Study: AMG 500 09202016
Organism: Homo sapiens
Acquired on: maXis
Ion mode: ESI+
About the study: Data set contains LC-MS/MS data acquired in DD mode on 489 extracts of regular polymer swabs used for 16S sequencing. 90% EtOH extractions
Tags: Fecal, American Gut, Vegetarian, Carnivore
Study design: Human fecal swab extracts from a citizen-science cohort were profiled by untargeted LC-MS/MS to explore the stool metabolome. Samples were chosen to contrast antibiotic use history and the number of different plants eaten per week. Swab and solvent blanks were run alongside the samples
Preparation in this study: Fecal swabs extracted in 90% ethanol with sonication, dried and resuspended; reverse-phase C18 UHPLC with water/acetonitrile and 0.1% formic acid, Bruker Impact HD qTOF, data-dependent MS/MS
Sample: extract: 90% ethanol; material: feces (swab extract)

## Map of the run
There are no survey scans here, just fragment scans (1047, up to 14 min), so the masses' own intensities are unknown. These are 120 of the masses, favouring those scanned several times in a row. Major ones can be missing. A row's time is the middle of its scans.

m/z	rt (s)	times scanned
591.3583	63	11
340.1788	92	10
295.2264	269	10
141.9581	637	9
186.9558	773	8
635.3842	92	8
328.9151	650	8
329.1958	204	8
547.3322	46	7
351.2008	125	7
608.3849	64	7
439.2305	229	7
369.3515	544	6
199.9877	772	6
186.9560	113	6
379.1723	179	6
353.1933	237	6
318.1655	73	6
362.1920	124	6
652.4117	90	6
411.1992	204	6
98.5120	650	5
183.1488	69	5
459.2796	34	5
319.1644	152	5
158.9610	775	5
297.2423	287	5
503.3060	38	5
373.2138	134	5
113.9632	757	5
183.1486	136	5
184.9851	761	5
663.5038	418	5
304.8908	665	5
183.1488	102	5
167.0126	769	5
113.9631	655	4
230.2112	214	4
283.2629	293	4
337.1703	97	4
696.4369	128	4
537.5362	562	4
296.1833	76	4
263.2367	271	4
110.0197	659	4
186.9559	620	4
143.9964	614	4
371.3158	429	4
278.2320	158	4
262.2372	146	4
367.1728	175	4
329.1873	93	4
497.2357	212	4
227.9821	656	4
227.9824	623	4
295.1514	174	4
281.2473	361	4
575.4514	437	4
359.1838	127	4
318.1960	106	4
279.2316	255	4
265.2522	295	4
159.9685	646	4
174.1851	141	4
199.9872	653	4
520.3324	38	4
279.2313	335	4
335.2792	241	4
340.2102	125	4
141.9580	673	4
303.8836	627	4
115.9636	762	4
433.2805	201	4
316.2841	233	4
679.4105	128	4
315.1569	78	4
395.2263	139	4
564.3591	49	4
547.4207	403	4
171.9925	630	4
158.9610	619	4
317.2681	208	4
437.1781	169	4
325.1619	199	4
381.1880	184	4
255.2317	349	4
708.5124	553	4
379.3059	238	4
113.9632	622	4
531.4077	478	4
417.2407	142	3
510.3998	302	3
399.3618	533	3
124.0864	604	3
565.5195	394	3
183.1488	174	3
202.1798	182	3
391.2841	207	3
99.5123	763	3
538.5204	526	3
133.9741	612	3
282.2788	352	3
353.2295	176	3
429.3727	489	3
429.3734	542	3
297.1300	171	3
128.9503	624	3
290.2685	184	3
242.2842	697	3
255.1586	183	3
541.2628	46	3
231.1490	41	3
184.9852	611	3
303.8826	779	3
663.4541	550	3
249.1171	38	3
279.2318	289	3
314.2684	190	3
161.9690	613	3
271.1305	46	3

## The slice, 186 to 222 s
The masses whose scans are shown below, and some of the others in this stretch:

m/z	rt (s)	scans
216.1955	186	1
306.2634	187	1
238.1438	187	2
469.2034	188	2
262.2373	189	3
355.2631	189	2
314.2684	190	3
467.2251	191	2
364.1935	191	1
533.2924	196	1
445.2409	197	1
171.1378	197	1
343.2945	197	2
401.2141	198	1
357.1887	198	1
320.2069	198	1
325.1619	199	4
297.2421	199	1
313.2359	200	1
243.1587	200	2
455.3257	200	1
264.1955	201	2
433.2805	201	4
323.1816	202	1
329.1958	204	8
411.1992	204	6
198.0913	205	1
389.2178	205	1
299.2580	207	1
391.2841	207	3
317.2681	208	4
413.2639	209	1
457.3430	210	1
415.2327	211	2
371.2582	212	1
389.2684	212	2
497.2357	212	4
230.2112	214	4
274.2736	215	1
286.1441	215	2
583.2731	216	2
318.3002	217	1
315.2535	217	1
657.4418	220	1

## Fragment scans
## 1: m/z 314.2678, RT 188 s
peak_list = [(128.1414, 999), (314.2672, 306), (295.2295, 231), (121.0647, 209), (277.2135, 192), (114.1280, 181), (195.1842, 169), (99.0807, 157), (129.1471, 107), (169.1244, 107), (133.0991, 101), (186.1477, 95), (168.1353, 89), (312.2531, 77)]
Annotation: The ion is C18H36NO3+. A better scan would help confirm this. Some main peaks are unassigned, so the spectrum may be mixed.

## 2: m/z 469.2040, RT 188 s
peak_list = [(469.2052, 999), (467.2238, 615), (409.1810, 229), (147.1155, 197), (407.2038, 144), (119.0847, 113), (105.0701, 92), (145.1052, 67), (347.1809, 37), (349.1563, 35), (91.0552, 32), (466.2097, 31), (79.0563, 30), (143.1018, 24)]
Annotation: C21H34NaO10+; most likely C21H34O10 as [M+Na]+. No structure assigned. This ion alone may not settle the call.

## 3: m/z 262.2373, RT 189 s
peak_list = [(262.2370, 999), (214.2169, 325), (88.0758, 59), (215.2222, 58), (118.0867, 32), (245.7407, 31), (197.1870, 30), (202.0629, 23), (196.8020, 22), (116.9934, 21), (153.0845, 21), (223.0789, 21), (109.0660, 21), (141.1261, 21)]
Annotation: Best ion formula, uncertain: C14H32NO3+. A better scan would help confirm this.

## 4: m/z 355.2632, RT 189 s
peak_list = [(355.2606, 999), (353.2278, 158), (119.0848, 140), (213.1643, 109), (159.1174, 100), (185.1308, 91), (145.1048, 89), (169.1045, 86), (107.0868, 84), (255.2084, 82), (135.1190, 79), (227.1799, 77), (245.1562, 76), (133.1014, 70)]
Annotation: Fragments: 185.1308 C14H17+, 133.1014 C10H13+, 119.0848 C9H11+. The ion is C24H35O2+.

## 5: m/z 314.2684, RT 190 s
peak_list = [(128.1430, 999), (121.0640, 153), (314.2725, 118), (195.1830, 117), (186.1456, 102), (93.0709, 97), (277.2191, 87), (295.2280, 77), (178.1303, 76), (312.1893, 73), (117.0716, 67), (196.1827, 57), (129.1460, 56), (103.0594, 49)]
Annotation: Assigned ions: 128.1430 C8H18N+, 121.0640 C8H9O+. The ion is C18H36NO3+.

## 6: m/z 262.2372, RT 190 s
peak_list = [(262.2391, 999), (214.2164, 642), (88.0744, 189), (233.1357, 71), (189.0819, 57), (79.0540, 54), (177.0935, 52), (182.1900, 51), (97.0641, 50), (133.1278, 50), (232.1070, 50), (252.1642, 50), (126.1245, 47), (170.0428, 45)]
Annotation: Tentative formulas, best first: C14H32NO3+, score 0.14.

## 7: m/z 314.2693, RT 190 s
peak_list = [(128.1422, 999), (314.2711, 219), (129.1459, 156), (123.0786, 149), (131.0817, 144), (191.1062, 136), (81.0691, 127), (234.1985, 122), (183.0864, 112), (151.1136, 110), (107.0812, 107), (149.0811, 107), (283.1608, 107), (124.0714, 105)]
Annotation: Best ion formula, uncertain: C18H36NO3+. A better scan would help confirm this. Some main peaks are unassigned, so the spectrum may be mixed.

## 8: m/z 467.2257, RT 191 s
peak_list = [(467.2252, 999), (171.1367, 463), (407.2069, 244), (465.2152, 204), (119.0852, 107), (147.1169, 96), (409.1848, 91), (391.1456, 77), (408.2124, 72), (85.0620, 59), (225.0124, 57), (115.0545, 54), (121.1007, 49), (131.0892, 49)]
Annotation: Best ion formula, uncertain: C22H36NaO9+. A better scan would help confirm this.

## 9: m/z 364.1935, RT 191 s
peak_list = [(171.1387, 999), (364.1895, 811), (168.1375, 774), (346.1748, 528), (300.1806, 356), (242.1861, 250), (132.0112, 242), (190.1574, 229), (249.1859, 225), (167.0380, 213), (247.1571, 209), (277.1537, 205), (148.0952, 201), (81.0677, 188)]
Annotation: Small ions: 168.1375 C10H18NO+.

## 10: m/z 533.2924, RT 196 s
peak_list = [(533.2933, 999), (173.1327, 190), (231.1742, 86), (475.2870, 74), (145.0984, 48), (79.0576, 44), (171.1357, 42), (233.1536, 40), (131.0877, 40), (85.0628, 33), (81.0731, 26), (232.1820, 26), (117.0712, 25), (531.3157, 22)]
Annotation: C24H46NaO11+; most likely C24H46O11 as [M+Na]+. No structure assigned. A better scan would help confirm this.
Structure candidates for C24H46O11 [M+Na]+, most likely first: CCCCCCCC(=O)OCCOCCOCCOCCOCCOCCOCCOCC(=O)O, p=34%; CCCCC(CC)C(=O)OCCOCCOCCOCCOCCOCCOCCOCC(=O)O, p=22%; other, p=44%

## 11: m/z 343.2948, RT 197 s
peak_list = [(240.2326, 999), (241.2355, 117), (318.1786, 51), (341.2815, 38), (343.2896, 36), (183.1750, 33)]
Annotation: The ion is C19H39N2O3+. A better scan would help confirm this.

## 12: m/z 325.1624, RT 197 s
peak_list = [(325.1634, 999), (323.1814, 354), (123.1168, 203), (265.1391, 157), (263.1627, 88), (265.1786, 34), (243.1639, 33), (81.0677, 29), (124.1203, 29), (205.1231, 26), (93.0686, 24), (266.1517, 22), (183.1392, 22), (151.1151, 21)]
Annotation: Small ions: 123.1168 C9H15+.

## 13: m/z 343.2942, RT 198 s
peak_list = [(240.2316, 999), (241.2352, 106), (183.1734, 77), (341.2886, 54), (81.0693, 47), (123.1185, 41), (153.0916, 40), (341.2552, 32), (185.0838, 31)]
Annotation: The ion is C19H39N2O3+. Likely class: Carboxylic acids and derivatives. A better scan would help confirm this.

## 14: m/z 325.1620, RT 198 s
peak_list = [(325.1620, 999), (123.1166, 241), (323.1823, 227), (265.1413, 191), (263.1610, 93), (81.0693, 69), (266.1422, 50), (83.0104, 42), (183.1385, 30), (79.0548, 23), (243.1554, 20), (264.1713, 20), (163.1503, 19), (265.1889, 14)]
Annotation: C15H26NaO6+; most likely C15H26O6 as [M+Na]+. No structure assigned.

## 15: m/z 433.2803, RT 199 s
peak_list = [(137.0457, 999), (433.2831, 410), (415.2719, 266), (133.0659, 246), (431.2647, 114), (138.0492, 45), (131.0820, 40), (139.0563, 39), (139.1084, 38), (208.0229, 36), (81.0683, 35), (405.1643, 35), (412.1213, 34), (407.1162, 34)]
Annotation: Best ion formula, uncertain: C23H37N4O4+. A better scan would help confirm this.

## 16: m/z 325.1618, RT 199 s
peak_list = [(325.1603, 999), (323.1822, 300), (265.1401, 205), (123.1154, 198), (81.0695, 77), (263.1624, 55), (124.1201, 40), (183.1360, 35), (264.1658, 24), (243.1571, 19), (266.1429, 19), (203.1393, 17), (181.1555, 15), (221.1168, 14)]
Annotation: Best ion formula, uncertain: C15H26NaO6+. A better scan would help confirm this.

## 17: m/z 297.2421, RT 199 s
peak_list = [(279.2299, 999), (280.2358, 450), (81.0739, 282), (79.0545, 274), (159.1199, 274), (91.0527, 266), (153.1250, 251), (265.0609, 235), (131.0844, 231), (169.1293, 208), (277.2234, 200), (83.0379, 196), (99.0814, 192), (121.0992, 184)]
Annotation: Peaks explained: 279.2299 C18H31O2+, 131.0844 C10H11+, 79.0545 C6H7+. The ion is C18H33O3+. Some main peaks are unassigned, so the spectrum may be mixed.

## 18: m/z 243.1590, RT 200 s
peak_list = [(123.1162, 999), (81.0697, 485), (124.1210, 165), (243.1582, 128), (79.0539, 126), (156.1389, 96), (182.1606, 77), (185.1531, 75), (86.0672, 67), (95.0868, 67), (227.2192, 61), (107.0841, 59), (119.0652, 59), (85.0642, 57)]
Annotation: C13H23O4+; most likely C13H22O4 as [M+H]+. No structure assigned. A better scan would help confirm this.

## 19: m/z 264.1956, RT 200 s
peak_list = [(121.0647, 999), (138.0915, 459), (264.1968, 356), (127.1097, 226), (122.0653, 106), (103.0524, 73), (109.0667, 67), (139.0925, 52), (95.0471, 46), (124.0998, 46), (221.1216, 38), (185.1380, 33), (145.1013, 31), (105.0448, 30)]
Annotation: Best ion formula, uncertain: C16H26NO2+. This ion alone may not settle the call.

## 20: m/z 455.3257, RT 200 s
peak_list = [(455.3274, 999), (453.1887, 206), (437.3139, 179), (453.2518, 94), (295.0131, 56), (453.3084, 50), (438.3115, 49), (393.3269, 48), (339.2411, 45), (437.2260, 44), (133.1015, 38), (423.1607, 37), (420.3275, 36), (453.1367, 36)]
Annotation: Best ion formula, uncertain: C28H43N2O3+. A better scan would help confirm this.

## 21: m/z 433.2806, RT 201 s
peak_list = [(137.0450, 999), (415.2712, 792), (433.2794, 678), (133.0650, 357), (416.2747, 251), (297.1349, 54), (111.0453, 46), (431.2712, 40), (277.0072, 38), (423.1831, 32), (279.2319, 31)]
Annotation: Best ion formula, uncertain: C23H37N4O4+. A better scan would help confirm this.

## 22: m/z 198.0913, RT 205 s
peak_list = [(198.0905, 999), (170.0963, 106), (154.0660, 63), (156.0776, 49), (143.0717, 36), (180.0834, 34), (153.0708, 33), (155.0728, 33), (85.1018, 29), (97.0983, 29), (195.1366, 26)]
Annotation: C13H12NO+; most likely C13H11NO as [M+H]+. No structure assigned.

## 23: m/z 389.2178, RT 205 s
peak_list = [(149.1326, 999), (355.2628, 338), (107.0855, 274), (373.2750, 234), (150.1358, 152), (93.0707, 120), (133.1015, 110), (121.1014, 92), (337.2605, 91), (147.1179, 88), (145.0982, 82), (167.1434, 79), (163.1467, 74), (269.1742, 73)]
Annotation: Small ions: 107.0855 C8H11+.

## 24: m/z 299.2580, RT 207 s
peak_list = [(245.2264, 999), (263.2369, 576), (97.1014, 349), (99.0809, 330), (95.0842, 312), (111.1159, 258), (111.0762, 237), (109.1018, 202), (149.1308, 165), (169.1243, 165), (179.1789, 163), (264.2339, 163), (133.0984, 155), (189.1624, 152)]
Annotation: Fragments: 245.2264 C18H29+, 179.1789 C13H23+, 111.1159 C8H15+, 99.0809 C6H11O+, 97.1014 C7H13+, 95.0842 C7H11+. The ion is C18H35O3+.

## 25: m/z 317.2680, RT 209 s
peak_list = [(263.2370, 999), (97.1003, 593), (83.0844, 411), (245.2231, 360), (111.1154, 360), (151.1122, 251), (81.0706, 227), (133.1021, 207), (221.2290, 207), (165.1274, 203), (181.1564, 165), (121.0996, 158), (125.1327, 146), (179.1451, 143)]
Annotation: The ion is C18H37O4+. This ion alone may not settle the call.

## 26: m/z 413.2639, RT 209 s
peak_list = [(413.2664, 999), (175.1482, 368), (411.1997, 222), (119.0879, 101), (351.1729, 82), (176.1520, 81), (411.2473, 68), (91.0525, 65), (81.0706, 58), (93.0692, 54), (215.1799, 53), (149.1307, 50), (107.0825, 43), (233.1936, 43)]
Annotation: Best ion formula, uncertain: C24H38NaO4+. This ion alone may not settle the call.

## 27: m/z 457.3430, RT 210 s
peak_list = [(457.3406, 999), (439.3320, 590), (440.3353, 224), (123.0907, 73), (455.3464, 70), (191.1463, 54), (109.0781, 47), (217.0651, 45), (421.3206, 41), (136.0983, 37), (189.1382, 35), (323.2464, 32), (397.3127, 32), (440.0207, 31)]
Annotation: Neutral losses: H2O to 439.3320. Small ions: 123.0907 C7H11N2+.

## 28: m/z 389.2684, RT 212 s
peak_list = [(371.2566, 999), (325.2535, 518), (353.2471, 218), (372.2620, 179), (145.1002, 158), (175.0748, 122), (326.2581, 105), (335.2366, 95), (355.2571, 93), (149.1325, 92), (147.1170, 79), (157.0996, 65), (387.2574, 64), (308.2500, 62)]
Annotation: Fragments: 371.2566 C24H35O3+, 353.2471 C24H33O2+, 175.0748 C11H11O2+, 145.1002 C11H13+. [M+H]+ of C24H36O4; a weak lead is 3,12-Diketocholanic acid, CC(CCC(=O)O)C1CCC2C3CCC4CC(=O)CCC4(C)C3CC(=O)C12C or something close to it. Likely class: Steroids and steroid derivatives.
Structure candidates for C24H36O4 [M+H]+, most likely first: 3,12-Diketocholanic acid, CC(CCC(=O)O)C1CCC2C3CCC4CC(=O)CCC4(C)C3CC(=O)C12C, p=32%; 7,12-Dioxo-5beta-cholan-24-oic acid, CC(CCC(=O)O)C1CCC2C3C(=O)CC4CCCCC4(C)C3CC(=O)C12C, p=5%; other, p=63%

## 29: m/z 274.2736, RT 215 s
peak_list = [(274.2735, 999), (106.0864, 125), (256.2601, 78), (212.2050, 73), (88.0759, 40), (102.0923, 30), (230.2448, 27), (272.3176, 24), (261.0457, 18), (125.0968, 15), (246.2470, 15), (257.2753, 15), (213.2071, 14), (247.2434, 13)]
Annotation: Fragments: 106.0864 C4H12NO2+, 88.0759 C4H10NO+. [M+H]+ of C16H35NO2; probably Lauryldiethanolamine, CCCCCCCCCCCCN(CCO)CCO or a near isomer.

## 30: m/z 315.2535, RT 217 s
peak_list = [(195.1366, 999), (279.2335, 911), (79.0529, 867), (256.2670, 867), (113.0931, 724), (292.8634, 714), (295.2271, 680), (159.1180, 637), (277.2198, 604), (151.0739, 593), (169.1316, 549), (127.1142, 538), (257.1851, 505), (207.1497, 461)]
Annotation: The ion is C18H35O4+. A better scan would help confirm this. Some main peaks are unassigned, so the spectrum may be mixed.

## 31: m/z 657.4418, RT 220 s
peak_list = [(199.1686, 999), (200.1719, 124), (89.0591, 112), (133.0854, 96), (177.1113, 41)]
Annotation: Assigned ions: 199.1686 C12H23O2+, 133.0854 C6H13O3+, 89.0591 C4H9O2+. [M+H]+ of C32H64O13, probably CCCCCCCCCC(=O)OCCOCCOCCOCCOCCOCCOCCOCCOCCOCCOCCO.
Structure candidates for C32H64O13 [M+H]+, most likely first: CCCCCCCCCC(=O)OCCOCCOCCOCCOCCOCCOCCOCCOCCOCCOCCO, p=73%; other, p=27%

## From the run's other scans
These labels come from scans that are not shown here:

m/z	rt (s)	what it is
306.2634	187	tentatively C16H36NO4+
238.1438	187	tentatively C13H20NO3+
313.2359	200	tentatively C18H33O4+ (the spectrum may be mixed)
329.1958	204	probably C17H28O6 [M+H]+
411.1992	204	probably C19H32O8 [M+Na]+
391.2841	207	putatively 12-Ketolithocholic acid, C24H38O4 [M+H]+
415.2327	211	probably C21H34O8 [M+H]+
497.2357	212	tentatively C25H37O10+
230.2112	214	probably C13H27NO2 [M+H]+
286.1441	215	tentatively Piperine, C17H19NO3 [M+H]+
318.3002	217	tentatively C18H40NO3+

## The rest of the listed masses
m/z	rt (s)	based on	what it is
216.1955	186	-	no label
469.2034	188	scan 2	probably C21H34O10 [M+Na]+
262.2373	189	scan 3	tentatively C14H32NO3+
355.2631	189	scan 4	probably C24H35O2+
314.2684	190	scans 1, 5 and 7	probably C18H36NO3+ (the spectrum may be mixed)
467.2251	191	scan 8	tentatively C22H36NaO9+
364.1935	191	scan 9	no label
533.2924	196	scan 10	probably C24H46O11 [M+Na]+
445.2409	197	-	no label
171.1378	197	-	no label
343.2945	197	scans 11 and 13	probably C19H39N2O3+
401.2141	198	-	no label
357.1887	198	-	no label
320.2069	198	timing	probably [M+NH4]+ of the molecule that gives 325.1619 (C15H26O6)
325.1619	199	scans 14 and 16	probably C15H26O6 [M+Na]+
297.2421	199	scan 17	probably C18H33O3+ (the spectrum may be mixed)
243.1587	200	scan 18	probably C13H22O4 [M+H]+
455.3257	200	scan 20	tentatively C28H43N2O3+
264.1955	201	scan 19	tentatively C16H26NO2+
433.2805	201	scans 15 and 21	tentatively C23H37N4O4+
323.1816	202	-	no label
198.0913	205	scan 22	probably C13H11NO [M+H]+
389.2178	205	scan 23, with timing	probably [M+H]+ of the molecule that gives 411.1992 (C19H32O8)
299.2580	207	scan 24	probably C18H35O3+
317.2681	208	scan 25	probably C18H37O4+
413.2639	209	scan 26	tentatively C24H38NaO4+
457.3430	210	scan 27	no label
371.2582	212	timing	probably [M+H-H2O]+ of the molecule that gives 389.2684 (tentatively 3,12-Diketocholanic acid or an isomer)
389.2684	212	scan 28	tentatively 3,12-Diketocholanic acid or an isomer, C24H36O4 [M+H]+
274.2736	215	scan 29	likely Lauryldiethanolamine or an isomer, C16H35NO2 [M+H]+, usually a lab contaminant
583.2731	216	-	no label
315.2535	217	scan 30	probably C18H35O4+ (the spectrum may be mixed)
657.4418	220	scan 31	likely CCCCCCCCCC(=O)OCCOCCOCCOCCOCCOCCOCCOCCOCCOCCOCCO, C32H64O13 [M+H]+, usually a lab contaminant

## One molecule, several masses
- At 199 s, 2 masses probably come from one molecule, C15H26O6: 325.1619 [M+Na]+ and 320.2069 [M+NH4]+.
- At 204 s, 2 masses probably come from one molecule, C19H32O8: 411.1992 [M+Na]+ and 389.2178 [M+H]+.
- At 212 s, 2 masses probably come from one molecule, tentatively 3,12-Diketocholanic acid or an isomer (C24H36O4): 389.2684 [M+H]+ and 371.2582 [M+H-H2O]+.